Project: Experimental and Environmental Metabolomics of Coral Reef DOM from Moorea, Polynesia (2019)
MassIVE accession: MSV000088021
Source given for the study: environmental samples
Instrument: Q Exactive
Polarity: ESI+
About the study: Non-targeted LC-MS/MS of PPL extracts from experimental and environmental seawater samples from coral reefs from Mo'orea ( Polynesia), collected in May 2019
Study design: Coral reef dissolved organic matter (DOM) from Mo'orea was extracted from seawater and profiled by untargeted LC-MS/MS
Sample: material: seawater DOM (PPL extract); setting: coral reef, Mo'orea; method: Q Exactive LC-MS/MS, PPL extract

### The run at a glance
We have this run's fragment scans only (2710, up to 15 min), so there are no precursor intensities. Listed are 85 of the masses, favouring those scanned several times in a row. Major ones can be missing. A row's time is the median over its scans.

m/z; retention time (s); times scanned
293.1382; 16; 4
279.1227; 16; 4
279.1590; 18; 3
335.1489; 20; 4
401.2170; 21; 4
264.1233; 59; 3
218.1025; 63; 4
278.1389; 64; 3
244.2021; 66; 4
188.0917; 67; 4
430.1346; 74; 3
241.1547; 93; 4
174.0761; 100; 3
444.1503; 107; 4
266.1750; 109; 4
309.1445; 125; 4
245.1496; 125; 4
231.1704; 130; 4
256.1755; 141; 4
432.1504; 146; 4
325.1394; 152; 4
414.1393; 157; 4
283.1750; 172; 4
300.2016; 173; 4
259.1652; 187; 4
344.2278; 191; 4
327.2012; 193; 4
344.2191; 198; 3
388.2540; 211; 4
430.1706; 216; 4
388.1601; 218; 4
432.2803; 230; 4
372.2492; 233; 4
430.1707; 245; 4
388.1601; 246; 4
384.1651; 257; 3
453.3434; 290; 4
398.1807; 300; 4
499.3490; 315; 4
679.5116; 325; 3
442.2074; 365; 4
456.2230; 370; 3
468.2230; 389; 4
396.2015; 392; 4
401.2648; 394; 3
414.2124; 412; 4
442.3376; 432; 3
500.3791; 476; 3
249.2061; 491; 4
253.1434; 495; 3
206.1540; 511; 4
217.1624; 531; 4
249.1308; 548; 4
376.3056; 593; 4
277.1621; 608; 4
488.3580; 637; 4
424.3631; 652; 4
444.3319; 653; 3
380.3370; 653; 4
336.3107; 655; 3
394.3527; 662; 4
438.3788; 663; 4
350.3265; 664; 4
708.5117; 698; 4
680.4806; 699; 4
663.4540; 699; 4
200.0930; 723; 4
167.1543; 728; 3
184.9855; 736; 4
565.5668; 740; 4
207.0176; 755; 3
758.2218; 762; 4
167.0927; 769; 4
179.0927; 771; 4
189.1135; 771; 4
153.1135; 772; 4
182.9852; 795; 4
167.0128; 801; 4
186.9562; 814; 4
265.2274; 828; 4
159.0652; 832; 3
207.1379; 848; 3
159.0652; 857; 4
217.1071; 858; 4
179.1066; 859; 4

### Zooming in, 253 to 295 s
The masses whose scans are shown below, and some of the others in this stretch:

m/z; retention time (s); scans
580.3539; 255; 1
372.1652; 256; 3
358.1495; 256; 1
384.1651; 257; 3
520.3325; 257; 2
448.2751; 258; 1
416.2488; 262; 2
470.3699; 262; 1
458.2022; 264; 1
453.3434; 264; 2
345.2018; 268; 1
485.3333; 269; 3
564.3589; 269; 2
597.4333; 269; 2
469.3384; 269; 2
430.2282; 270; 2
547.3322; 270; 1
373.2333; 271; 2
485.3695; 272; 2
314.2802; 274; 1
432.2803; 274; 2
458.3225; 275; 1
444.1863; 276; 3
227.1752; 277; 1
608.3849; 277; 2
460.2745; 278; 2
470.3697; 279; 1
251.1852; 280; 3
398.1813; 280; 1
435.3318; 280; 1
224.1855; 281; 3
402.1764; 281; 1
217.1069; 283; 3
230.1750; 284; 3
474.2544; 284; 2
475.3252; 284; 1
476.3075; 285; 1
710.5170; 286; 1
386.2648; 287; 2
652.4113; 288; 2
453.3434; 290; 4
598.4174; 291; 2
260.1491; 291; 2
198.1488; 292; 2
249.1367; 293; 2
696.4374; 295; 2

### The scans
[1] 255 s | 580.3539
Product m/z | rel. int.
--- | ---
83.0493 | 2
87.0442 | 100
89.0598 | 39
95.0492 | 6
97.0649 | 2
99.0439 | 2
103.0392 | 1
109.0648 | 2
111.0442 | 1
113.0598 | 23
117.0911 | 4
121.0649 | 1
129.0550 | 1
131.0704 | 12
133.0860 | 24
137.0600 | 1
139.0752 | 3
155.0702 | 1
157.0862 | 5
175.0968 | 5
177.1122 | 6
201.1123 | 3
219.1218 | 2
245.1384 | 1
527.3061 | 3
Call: Best ion formula, uncertain: C24H54NO14+. Class: Organooxygen compounds.
Candidates for C24H50O14 [M+NH4]+, with the chance of each:
- OCCOCCOCCOCCOCCOCCOCCOCCOCCOCCOCCOCCOO 0.20
- OCCOCCOCCOCCOCCOCCOOCCOCCOCCOCCOCCOCCO 0.04
- not listed 0.76
Fragment ions:
- m/z 87.0442 C4H7O2+
- m/z 89.0598 C4H9O2+
- m/z 95.0492 C6H7O+
- m/z 113.0598 C6H9O2+
- m/z 117.0911 C6H13O2+
- m/z 131.0704 C6H11O3+
- m/z 133.0860 C6H13O3+
- m/z 157.0862 C8H13O3+
- m/z 175.0968 C8H15O4+
- m/z 177.1122 C8H17O4+

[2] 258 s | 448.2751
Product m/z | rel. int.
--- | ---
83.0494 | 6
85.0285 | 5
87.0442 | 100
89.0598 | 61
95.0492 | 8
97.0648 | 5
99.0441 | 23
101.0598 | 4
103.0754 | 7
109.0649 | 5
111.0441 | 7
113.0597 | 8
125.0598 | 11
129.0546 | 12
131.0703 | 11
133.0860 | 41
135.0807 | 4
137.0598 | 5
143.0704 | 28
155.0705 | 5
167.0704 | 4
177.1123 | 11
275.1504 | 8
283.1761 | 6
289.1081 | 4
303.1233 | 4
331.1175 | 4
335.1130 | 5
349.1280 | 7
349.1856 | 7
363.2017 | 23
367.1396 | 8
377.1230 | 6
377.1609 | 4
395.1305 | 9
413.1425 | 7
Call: Best ion formula, uncertain: C18H42NO11+. Another ion of the same compound would help confirm this.
Fragment ions:
- m/z 83.0494 C5H7O+
- m/z 85.0285 C4H5O2+
- m/z 87.0442 C4H7O2+
- m/z 89.0598 C4H9O2+
- m/z 95.0492 C6H7O+
- m/z 97.0648 C6H9O+
- m/z 99.0441 C5H7O2+
- m/z 101.0598 C5H9O2+
- m/z 103.0754 C5H11O2+
- m/z 109.0649 C7H9O+
- m/z 111.0441 C6H7O2+
- m/z 113.0597 C6H9O2+
- m/z 125.0598 C7H9O2+
- m/z 129.0546 C6H9O3+
- m/z 131.0703 C6H11O3+
- m/z 133.0860 C6H13O3+
- m/z 137.0598 C8H9O2+
- m/z 143.0704 C7H11O3+
- m/z 155.0705 C8H11O3+
- m/z 167.0704 C9H11O3+
- m/z 177.1123 C8H17O4+
- m/z 283.1761 C12H27O7+
- m/z 349.1856 C16H29O8+
- m/z 363.2017 C17H31O8+

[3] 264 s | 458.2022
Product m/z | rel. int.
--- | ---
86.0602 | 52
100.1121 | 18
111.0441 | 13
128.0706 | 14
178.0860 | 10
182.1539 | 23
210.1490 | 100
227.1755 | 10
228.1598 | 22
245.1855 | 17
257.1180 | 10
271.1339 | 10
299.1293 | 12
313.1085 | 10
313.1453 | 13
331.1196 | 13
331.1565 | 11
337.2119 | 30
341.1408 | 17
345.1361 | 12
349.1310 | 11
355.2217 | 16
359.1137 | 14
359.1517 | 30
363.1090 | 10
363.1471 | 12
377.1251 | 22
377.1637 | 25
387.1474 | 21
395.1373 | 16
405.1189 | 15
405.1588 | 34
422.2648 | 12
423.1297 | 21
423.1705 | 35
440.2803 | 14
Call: Best ion formula, uncertain: C21H32NO10+. Another ion of the same compound would help confirm this.

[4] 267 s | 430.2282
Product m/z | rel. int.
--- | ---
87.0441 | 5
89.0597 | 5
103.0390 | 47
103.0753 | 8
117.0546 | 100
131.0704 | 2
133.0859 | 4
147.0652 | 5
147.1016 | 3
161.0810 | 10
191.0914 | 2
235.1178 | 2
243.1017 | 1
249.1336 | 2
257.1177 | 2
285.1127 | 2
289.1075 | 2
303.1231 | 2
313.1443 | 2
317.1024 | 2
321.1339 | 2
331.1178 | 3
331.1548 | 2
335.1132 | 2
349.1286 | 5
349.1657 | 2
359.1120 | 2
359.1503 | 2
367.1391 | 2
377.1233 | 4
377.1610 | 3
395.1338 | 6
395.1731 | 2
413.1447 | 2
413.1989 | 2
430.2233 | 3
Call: [M+NH4]+ of C17H32O11, probably COC(=O)COCCOCCOCCOCCOCCOCCOCC(=O)O. Class: Carboxylic acids and derivatives.
Candidates for C17H32O11 [M+NH4]+, with the chance of each:
- COC(=O)COCCOCCOCCOCCOCCOCCOCC(=O)O 0.72
- not listed 0.28
Fragment ions:
- m/z 87.0441 C4H7O2+
- m/z 89.0597 C4H9O2+
- m/z 103.0390 C4H7O3+
- m/z 103.0753 C5H11O2+
- m/z 117.0546 C5H9O3+ from *CCOCC(=O)OC
- m/z 147.0652 C6H11O4+
- m/z 161.0810 C7H13O4+ from *CCOCCOCC(=O)OC
- m/z 430.2233 C17H36NO11+ precursor

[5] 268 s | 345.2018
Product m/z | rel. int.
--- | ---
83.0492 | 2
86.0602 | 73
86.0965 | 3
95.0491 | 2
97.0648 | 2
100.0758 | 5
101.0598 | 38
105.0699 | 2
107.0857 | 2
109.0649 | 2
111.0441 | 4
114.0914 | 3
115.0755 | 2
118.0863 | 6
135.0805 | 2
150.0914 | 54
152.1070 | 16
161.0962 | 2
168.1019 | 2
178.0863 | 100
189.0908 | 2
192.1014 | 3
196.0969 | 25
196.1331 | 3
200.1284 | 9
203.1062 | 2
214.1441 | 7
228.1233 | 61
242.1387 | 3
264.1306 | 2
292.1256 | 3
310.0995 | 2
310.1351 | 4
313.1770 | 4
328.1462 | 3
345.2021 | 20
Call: Ion C16H29N2O6+, likely [M+H]+ of C16H28N2O6; structure open. Class: Carboxylic acids and derivatives.
Candidates for C16H28N2O6 [M+H]+, with the chance of each:
- O=C(O)CCCNC(=O)CCCCCCC(=O)NCCCC(=O)O 0.24
- COC(=O)CCCNC(=O)CCCCC(=O)NCCCC(=O)OC (in silico) 0.05
- CC(C)C(NC(=O)CCCCC(=O)NC(C(=O)O)C(C)C)C(=O)O 0.03
- not listed 0.68
Fragment ions:
- m/z 86.0602 C4H8NO+
- m/z 100.0758 C5H10NO+
- m/z 101.0598 C5H9O2+
- m/z 118.0863 C5H12NO2+
- m/z 150.0914 C9H12NO+
- m/z 152.1070 C9H14NO+
- m/z 178.0863 C10H12NO2+
- m/z 196.0969 C10H14NO3+
- m/z 200.1284 C10H18NO3+
- m/z 214.1441 C11H20NO3+
- m/z 228.1233 C11H18NO4+
- m/z 345.2021 C16H29N2O6+ precursor

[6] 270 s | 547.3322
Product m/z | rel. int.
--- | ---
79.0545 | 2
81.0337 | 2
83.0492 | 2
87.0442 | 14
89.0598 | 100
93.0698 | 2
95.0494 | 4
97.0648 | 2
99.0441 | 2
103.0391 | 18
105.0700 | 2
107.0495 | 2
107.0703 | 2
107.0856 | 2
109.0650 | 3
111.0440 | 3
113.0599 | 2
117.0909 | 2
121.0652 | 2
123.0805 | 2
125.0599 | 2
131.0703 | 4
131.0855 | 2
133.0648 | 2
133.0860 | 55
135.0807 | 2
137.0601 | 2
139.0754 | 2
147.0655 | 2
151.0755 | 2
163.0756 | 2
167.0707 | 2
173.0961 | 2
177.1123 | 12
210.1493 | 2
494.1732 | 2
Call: [M+H]+ of C24H50O13, probably dodecaethylene glycol, OCCOCCOCCOCCOCCOCCOCCOCCOCCOCCOCCOCCO.
Candidates for C24H50O13 [M+H]+, with the chance of each:
- dodecaethylene glycol, OCCOCCOCCOCCOCCOCCOCCOCCOCCOCCOCCOCCO 0.81
- not listed 0.19
Fragment ions:
- m/z 87.0442 C4H7O2+
- m/z 89.0598 C4H9O2+ from *CCOCCO
- m/z 103.0391 C4H7O3+
- m/z 131.0703 C6H11O3+
- m/z 133.0860 C6H13O3+ from *CCOCCOCCO
- m/z 177.1123 C8H17O4+ from *CCOCCOCCOCCO

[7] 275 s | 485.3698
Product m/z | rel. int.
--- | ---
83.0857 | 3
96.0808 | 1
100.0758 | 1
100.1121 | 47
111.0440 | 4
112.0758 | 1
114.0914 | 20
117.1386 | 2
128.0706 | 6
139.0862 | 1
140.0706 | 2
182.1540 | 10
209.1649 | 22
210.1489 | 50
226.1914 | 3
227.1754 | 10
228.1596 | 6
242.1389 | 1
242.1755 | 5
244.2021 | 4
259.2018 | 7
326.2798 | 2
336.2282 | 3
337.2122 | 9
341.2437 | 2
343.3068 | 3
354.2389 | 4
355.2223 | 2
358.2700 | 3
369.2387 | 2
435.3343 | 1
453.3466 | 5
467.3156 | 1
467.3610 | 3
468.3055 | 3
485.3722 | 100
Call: Ion C25H49N4O5+, likely [M+H]+ of C25H48N4O5; structure open. This scan alone may not settle the call.
Fragment ions:
- m/z 83.0857 C6H11+
- m/z 100.1121 C6H14N+
- m/z 111.0440 C6H7O2+
- m/z 114.0914 C6H12NO+
- m/z 117.1386 C6H17N2+
- m/z 128.0706 C6H10NO2+
- m/z 140.0706 C7H10NO2+
- m/z 182.1540 C11H20NO+
- m/z 209.1649 C12H21N2O+
- m/z 210.1489 C12H20NO2+
- m/z 226.1914 C12H24N3O+
- m/z 227.1754 C12H23N2O2+
- m/z 228.1596 C12H22NO3+
- m/z 242.1755 C13H24NO3+
- m/z 244.2021 C12H26N3O2+
- m/z 259.2018 C13H27N2O3+
- m/z 343.3068 C18H39N4O2+
- m/z 354.2389 C18H32N3O4+
- m/z 358.2700 C18H36N3O4+
- m/z 467.3610 C25H47N4O4+ (H2O lost)
- m/z 485.3722 C25H49N4O5+ precursor

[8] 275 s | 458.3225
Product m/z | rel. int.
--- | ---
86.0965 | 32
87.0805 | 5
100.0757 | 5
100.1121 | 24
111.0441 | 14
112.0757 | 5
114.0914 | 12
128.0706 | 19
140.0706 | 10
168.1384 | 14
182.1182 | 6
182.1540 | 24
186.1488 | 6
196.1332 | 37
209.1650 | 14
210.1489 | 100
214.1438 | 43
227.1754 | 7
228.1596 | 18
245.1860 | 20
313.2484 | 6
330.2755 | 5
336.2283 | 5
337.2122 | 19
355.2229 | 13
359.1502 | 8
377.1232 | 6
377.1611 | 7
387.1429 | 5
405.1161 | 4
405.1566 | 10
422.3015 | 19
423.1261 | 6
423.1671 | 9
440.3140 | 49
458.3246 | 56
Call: Ion C23H44N3O6+, likely [M+H]+ of C23H43N3O6; structure open.
Fragment ions:
- m/z 86.0965 C5H12N+
- m/z 87.0805 C5H11O+
- m/z 100.0757 C5H10NO+
- m/z 100.1121 C6H14N+
- m/z 111.0441 C6H7O2+
- m/z 112.0757 C6H10NO+
- m/z 114.0914 C6H12NO+
- m/z 128.0706 C6H10NO2+
- m/z 140.0706 C7H10NO2+
- m/z 168.1384 C10H18NO+
- m/z 182.1182 C10H16NO2+
- m/z 182.1540 C11H20NO+
- m/z 186.1488 C10H20NO2+
- m/z 196.1332 C11H18NO2+
- m/z 209.1650 C12H21N2O+
- m/z 210.1489 C12H20NO2+
- m/z 214.1438 C11H20NO3+
- m/z 227.1754 C12H23N2O2+
- m/z 228.1596 C12H22NO3+
- m/z 245.1860 C12H25N2O3+
- m/z 313.2484 C17H33N2O3+
- m/z 330.2755 C17H36N3O3+
- m/z 355.2229 C18H31N2O5+
- m/z 422.3015 C23H40N3O4+ (2 H2O lost)
- m/z 458.3246 C23H44N3O6+ precursor

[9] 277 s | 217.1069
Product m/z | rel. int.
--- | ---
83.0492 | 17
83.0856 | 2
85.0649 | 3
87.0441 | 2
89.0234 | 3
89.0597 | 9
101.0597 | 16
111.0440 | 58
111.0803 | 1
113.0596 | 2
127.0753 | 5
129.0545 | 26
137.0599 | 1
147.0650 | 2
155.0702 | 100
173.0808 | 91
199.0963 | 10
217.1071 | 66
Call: Tentatively Lactone G (AA-DEG), O=C1CCCCC(=O)OCCOCCO1 or a related isomer (C10H16O5, [M+H]+).
Candidates for C10H16O5 [M+H]+, with the chance of each:
- Lactone G (AA-DEG), O=C1CCCCC(=O)OCCOCCO1 0.45
- not listed 0.55
Fragment ions:
- m/z 83.0492 C5H7O+
- m/z 89.0597 C4H9O2+
- m/z 101.0597 C5H9O2+
- m/z 111.0440 C6H7O2+
- m/z 127.0753 C7H11O2+ (C3H6O3 lost)
- m/z 129.0545 C6H9O3+ (C4H8O2 lost)
- m/z 155.0702 C8H11O3+ (C2H6O2 lost)
- m/z 173.0808 C8H13O4+ (C2H4O lost)
- m/z 199.0963 C10H15O4+ (H2O lost)
- m/z 217.1071 C10H17O5+ precursor

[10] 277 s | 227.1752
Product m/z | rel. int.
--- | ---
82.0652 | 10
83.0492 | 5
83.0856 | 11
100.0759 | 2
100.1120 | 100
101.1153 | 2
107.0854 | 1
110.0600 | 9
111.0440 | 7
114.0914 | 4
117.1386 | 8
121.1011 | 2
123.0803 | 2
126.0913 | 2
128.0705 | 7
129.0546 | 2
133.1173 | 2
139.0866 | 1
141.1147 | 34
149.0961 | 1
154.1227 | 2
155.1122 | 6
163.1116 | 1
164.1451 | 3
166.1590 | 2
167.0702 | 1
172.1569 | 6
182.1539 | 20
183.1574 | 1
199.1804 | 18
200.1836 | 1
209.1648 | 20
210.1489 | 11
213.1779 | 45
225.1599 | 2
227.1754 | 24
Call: Ion C12H23N2O2+, likely [M+H]+ of C12H22N2O2; structure open.
Candidates for C12H22N2O2 [M+H]+, with the chance of each:
- 1,8-diazacyclotetradecane-2,7-dione, O=C1CCCCC(=O)NCCCCCCN1 0.23
- not listed 0.77
Fragment ions:
- m/z 82.0652 C5H8N+
- m/z 83.0492 C5H7O+
- m/z 83.0856 C6H11+
- m/z 100.1120 C6H14N+
- m/z 110.0600 C6H8NO+
- m/z 111.0440 C6H7O2+
- m/z 114.0914 C6H12NO+
- m/z 117.1386 C6H17N2+
- m/z 128.0705 C6H10NO2+ (C6H13N lost)
- m/z 182.1539 C11H20NO+ (CH3NO lost)
- m/z 199.1804 C11H23N2O+ (CO lost)
- m/z 209.1648 C12H21N2O+ (H2O lost)
- m/z 210.1489 C12H20NO2+ (NH3 lost)
- m/z 227.1754 C12H23N2O2+ precursor

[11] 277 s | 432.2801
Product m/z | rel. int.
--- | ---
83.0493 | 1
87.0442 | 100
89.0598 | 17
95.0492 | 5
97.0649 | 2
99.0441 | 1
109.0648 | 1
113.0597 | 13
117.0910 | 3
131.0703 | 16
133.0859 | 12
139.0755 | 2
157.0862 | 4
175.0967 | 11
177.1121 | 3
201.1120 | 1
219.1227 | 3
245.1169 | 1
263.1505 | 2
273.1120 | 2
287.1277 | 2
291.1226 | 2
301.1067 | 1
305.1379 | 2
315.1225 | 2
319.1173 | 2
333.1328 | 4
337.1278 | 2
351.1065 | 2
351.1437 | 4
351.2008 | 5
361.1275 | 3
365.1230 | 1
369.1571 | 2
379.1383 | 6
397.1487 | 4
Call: [M+NH4]+ of C18H38O10, probably Nonaethylene glycol, OCCOCCOCCOCCOCCOCCOCCOCCOCCO. Class: Organooxygen compounds.
Candidates for C18H38O10 [M+NH4]+, with the chance of each:
- Nonaethylene glycol, OCCOCCOCCOCCOCCOCCOCCOCCOCCO 0.77
- not listed 0.23
Fragment ions:
- m/z 87.0442 C4H7O2+
- m/z 89.0598 C4H9O2+ from *CCOCCO
- m/z 95.0492 C6H7O+
- m/z 113.0597 C6H9O2+
- m/z 131.0703 C6H11O3+
- m/z 133.0859 C6H13O3+ from *CCOCCOCCO
- m/z 175.0967 C8H15O4+
- m/z 351.2008 C16H31O8+

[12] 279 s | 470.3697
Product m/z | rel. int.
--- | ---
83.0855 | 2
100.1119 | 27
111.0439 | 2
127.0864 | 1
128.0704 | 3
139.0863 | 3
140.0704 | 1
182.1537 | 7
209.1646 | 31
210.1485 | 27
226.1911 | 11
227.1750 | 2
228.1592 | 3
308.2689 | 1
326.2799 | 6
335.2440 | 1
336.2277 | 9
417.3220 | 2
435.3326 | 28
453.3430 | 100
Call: Tentatively O=C1CCCCC(=O)NCCCCCCNC(=O)CCCCC(=O)NCCCCCCN1 (C24H44N4O4, [M+NH4]+).
Candidates for C24H44N4O4 [M+NH4]+, with the chance of each:
- O=C1CCCCC(=O)NCCCCCCNC(=O)CCCCC(=O)NCCCCCCN1 0.68
- not listed 0.32
Fragment ions:
- m/z 100.1119 C6H14N+
- m/z 182.1537 C11H20NO+
- m/z 209.1646 C12H21N2O+
- m/z 210.1485 C12H20NO2+
- m/z 226.1911 C12H24N3O+
- m/z 326.2799 C18H36N3O2+
- m/z 435.3326 C24H43N4O3+ (H2O + NH3 lost)
- m/z 453.3430 C24H45N4O4+ (NH3 lost)

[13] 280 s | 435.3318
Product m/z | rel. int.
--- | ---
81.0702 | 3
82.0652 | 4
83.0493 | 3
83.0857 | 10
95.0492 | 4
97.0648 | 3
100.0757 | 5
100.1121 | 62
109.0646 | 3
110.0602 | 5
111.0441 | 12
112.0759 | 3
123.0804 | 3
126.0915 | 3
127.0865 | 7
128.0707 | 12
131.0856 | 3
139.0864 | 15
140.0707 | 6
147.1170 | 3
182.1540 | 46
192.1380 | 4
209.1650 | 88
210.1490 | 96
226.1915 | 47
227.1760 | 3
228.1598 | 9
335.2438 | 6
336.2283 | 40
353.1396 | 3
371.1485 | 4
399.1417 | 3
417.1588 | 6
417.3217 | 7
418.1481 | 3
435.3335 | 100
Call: Elutes with scan 12, and the two masses fit one molecule, C24H44N4O4, as [M+NH4]+ there and [M+H-H2O]+ here. That would make the ion C24H43N4O3+.
Fragment ions:
- m/z 83.0857 C6H11+
- m/z 100.0757 C5H10NO+
- m/z 100.1121 C6H14N+
- m/z 110.0602 C6H8NO+
- m/z 111.0441 C6H7O2+
- m/z 127.0865 C6H11N2O+
- m/z 128.0707 C6H10NO2+
- m/z 139.0864 C7H11N2O+
- m/z 140.0707 C7H10NO2+
- m/z 182.1540 C11H20NO+
- m/z 192.1380 C12H18NO+
- m/z 209.1650 C12H21N2O+
- m/z 210.1490 C12H20NO2+
- m/z 226.1915 C12H24N3O+
- m/z 228.1598 C12H22NO3+
- m/z 335.2438 C18H31N4O2+
- m/z 336.2283 C18H30N3O3+ (C6H13N lost)
- m/z 417.3217 C24H41N4O2+ (H2O lost)
- m/z 435.3335 C24H43N4O3+ precursor

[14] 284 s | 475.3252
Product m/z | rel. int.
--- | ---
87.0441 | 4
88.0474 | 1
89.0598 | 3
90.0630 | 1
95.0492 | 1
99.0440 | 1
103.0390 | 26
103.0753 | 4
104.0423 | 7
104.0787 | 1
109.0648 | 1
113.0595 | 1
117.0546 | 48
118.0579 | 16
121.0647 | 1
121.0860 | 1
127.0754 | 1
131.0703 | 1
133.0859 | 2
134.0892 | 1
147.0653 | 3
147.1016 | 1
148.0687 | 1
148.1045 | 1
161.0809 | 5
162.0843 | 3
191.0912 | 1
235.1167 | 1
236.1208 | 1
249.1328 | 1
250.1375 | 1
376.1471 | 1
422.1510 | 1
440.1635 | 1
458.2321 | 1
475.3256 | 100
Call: Ion C24H44N4NaO4+, likely [M+Na]+ of C24H44N4O4; structure open. Another ion of the same compound would help confirm this.
Fragment ions:
- m/z 87.0441 C4H7O2+
- m/z 103.0390 C4H7O3+
- m/z 103.0753 C5H11O2+
- m/z 117.0546 C5H9O3+
- m/z 147.0653 C6H11O4+
- m/z 161.0809 C7H13O4+
- m/z 475.3256 C24H44N4NaO4+ precursor

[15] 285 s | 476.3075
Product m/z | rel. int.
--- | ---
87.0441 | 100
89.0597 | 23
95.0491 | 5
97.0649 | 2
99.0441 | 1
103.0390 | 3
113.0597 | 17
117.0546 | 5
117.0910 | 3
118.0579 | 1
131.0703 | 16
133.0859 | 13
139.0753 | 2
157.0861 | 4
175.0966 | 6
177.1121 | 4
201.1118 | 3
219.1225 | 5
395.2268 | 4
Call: [M+NH4]+ of C20H42O11, probably decaethylene glycol, OCCOCCOCCOCCOCCOCCOCCOCCOCCOCCO. Class: Organooxygen compounds.
Candidates for C20H42O11 [M+NH4]+, with the chance of each:
- decaethylene glycol, OCCOCCOCCOCCOCCOCCOCCOCCOCCOCCO 0.73
- COC(COCCOCCOCCOCCOCCOCCOCCOCCO)OC 0.03
- not listed 0.24
Fragment ions:
- m/z 87.0441 C4H7O2+
- m/z 89.0597 C4H9O2+ from *CCOCCO
- m/z 95.0491 C6H7O+
- m/z 113.0597 C6H9O2+
- m/z 117.0546 C5H9O3+
- m/z 131.0703 C6H11O3+
- m/z 133.0859 C6H13O3+ from *CCOCCOCCO
- m/z 175.0966 C8H15O4+
- m/z 219.1225 C10H19O5+

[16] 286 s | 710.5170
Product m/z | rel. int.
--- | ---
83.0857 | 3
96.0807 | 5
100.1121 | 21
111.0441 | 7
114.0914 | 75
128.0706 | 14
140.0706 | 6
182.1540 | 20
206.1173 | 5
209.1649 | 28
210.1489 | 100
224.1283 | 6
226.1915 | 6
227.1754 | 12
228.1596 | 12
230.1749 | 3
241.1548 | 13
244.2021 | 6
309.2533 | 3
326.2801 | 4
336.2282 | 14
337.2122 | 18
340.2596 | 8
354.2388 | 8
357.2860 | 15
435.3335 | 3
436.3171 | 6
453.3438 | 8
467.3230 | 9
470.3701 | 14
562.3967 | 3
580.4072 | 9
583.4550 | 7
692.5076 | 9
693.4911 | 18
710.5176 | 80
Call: Best ion formula, uncertain: C36H68N7O7+.
Fragment ions:
- m/z 96.0807 C6H10N+
- m/z 100.1121 C6H14N+
- m/z 111.0441 C6H7O2+
- m/z 114.0914 C6H12NO+
- m/z 128.0706 C6H10NO2+
- m/z 140.0706 C7H10NO2+
- m/z 182.1540 C11H20NO+
- m/z 206.1173 C12H16NO2+
- m/z 209.1649 C12H21N2O+
- m/z 210.1489 C12H20NO2+
- m/z 224.1283 C12H18NO3+
- m/z 226.1915 C12H24N3O+
- m/z 227.1754 C12H23N2O2+
- m/z 228.1596 C12H22NO3+
- m/z 241.1548 C12H21N2O3+
- m/z 244.2021 C12H26N3O2+
- m/z 336.2282 C18H30N3O3+
- m/z 337.2122 C18H29N2O4+
- m/z 340.2596 C18H34N3O3+
- m/z 354.2388 C18H32N3O4+
- m/z 357.2860 C18H37N4O3+
- m/z 436.3171 C24H42N3O4+
- m/z 453.3438 C24H45N4O4+
- m/z 467.3230 C24H43N4O5+
- m/z 470.3701 C24H48N5O4+
- m/z 580.4072 C30H54N5O6+
- m/z 692.5076 C36H66N7O6+ (H2O lost)
- m/z 693.4911 C36H65N6O7+ (NH3 lost)
- m/z 710.5176 C36H68N7O7+ precursor

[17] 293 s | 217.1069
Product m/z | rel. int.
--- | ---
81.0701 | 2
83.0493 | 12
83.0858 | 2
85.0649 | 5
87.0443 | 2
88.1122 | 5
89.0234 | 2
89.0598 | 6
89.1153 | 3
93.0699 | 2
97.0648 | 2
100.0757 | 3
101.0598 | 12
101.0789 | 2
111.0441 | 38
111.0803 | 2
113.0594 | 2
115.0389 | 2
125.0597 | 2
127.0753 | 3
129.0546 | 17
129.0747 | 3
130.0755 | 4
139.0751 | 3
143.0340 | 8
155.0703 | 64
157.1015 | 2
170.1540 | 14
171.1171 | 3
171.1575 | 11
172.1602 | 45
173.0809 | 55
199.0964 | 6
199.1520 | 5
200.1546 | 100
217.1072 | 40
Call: Best ion formula, uncertain: C10H17O5+. This scan alone may not settle the call.
Fragment ions:
- m/z 83.0493 C5H7O+
- m/z 85.0649 C5H9O+
- m/z 89.0598 C4H9O2+
- m/z 101.0598 C5H9O2+
- m/z 111.0441 C6H7O2+
- m/z 129.0546 C6H9O3+ (C4H8O2 lost)
- m/z 143.0340 C6H7O4+ (C4H10O lost)
- m/z 155.0703 C8H11O3+ (C2H6O2 lost)
- m/z 173.0809 C8H13O4+ (C2H4O lost)
- m/z 199.0964 C10H15O4+ (H2O lost)
- m/z 217.1072 C10H17O5+ precursor

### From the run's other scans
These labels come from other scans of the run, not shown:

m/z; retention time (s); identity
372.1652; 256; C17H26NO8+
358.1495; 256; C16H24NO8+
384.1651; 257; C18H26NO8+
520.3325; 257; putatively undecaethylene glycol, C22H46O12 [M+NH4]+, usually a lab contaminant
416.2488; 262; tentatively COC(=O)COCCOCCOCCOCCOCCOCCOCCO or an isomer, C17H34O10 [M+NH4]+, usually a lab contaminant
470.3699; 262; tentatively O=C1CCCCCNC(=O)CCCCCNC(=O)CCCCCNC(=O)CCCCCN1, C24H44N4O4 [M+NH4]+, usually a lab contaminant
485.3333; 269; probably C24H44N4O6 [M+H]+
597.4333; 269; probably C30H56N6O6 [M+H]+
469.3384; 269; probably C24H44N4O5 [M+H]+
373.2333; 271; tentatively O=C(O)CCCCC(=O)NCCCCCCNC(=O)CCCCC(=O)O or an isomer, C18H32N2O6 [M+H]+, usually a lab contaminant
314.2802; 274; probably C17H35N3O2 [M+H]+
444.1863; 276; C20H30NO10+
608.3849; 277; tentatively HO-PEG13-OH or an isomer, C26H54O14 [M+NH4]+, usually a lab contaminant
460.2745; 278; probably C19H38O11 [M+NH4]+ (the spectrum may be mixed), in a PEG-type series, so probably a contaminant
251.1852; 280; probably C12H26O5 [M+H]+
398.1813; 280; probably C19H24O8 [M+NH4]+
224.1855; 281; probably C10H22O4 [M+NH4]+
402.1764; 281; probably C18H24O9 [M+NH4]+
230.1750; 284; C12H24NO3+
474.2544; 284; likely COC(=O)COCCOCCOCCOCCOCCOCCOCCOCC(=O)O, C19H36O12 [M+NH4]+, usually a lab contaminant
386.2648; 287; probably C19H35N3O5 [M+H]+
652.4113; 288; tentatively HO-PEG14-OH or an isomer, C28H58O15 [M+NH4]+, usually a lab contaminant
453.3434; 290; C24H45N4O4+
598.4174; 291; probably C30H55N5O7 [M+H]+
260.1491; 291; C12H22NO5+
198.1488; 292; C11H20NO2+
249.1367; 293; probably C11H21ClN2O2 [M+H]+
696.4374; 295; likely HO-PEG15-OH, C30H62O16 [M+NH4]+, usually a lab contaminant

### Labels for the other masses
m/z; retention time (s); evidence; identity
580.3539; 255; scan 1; tentatively C24H54NO14+, in a PEG-type series, so probably a contaminant
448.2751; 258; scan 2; tentatively C18H42NO11+, in a PEG-type series, so probably a contaminant
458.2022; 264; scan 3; tentatively C21H32NO10+
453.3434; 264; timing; probably [M+H]+ of the molecule that gives 470.3699 (tentatively O=C1CCCCCNC(=O)CCCCCNC(=O)CCCCCNC(=O)CCCCCN1), usually a lab contaminant
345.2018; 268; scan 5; probably C16H28N2O6 [M+H]+
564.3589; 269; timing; probably [M+NH4]+ of the molecule that gives 547.3322 (likely dodecaethylene glycol), usually a lab contaminant
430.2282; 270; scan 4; likely COC(=O)COCCOCCOCCOCCOCCOCCOCC(=O)O, C17H32O11 [M+NH4]+, usually a lab contaminant
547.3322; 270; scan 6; likely dodecaethylene glycol, C24H50O13 [M+H]+, usually a lab contaminant
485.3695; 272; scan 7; probably C25H48N4O5 [M+H]+
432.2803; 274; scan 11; likely Nonaethylene glycol, C18H38O10 [M+NH4]+, usually a lab contaminant
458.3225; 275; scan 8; probably C23H43N3O6 [M+H]+
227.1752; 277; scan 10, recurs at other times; probably C12H22N2O2 [M+H]+ (perhaps background, or a peak's tail)
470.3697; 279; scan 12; tentatively O=C1CCCCC(=O)NCCCCCCNC(=O)CCCCC(=O)NCCCCCCN1, C24H44N4O4 [M+NH4]+, usually a lab contaminant
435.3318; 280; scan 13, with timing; probably [M+H-H2O]+ of the molecule that gives 470.3697 (tentatively O=C1CCCCC(=O)NCCCCCCNC(=O)CCCCC(=O)NCCCCCCN1), usually a lab contaminant
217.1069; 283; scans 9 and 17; tentatively Lactone G (AA-DEG) or an isomer, C10H16O5 [M+H]+, usually a lab contaminant
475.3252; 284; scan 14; probably C24H44N4O4 [M+Na]+
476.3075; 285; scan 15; likely decaethylene glycol, C20H42O11 [M+NH4]+, usually a lab contaminant
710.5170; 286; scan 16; tentatively C36H68N7O7+

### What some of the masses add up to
- At 262 s, 2 masses probably come from one molecule, tentatively O=C1CCCCCNC(=O)CCCCCNC(=O)CCCCCNC(=O)CCCCCN1 (C24H44N4O4), usually a lab contaminant: 470.3699 [M+NH4]+ and 453.3434 [M+H]+.
- At 270 s, 2 masses probably come from one molecule, likely dodecaethylene glycol (C24H50O13), usually a lab contaminant: 547.3322 [M+H]+ and 564.3589 [M+NH4]+.
- At 279 s, 2 masses probably come from one molecule, tentatively O=C1CCCCC(=O)NCCCCCCNC(=O)CCCCC(=O)NCCCCCCN1 (C24H44N4O4), usually a lab contaminant: 470.3697 [M+NH4]+ and 435.3318 [M+H-H2O]+.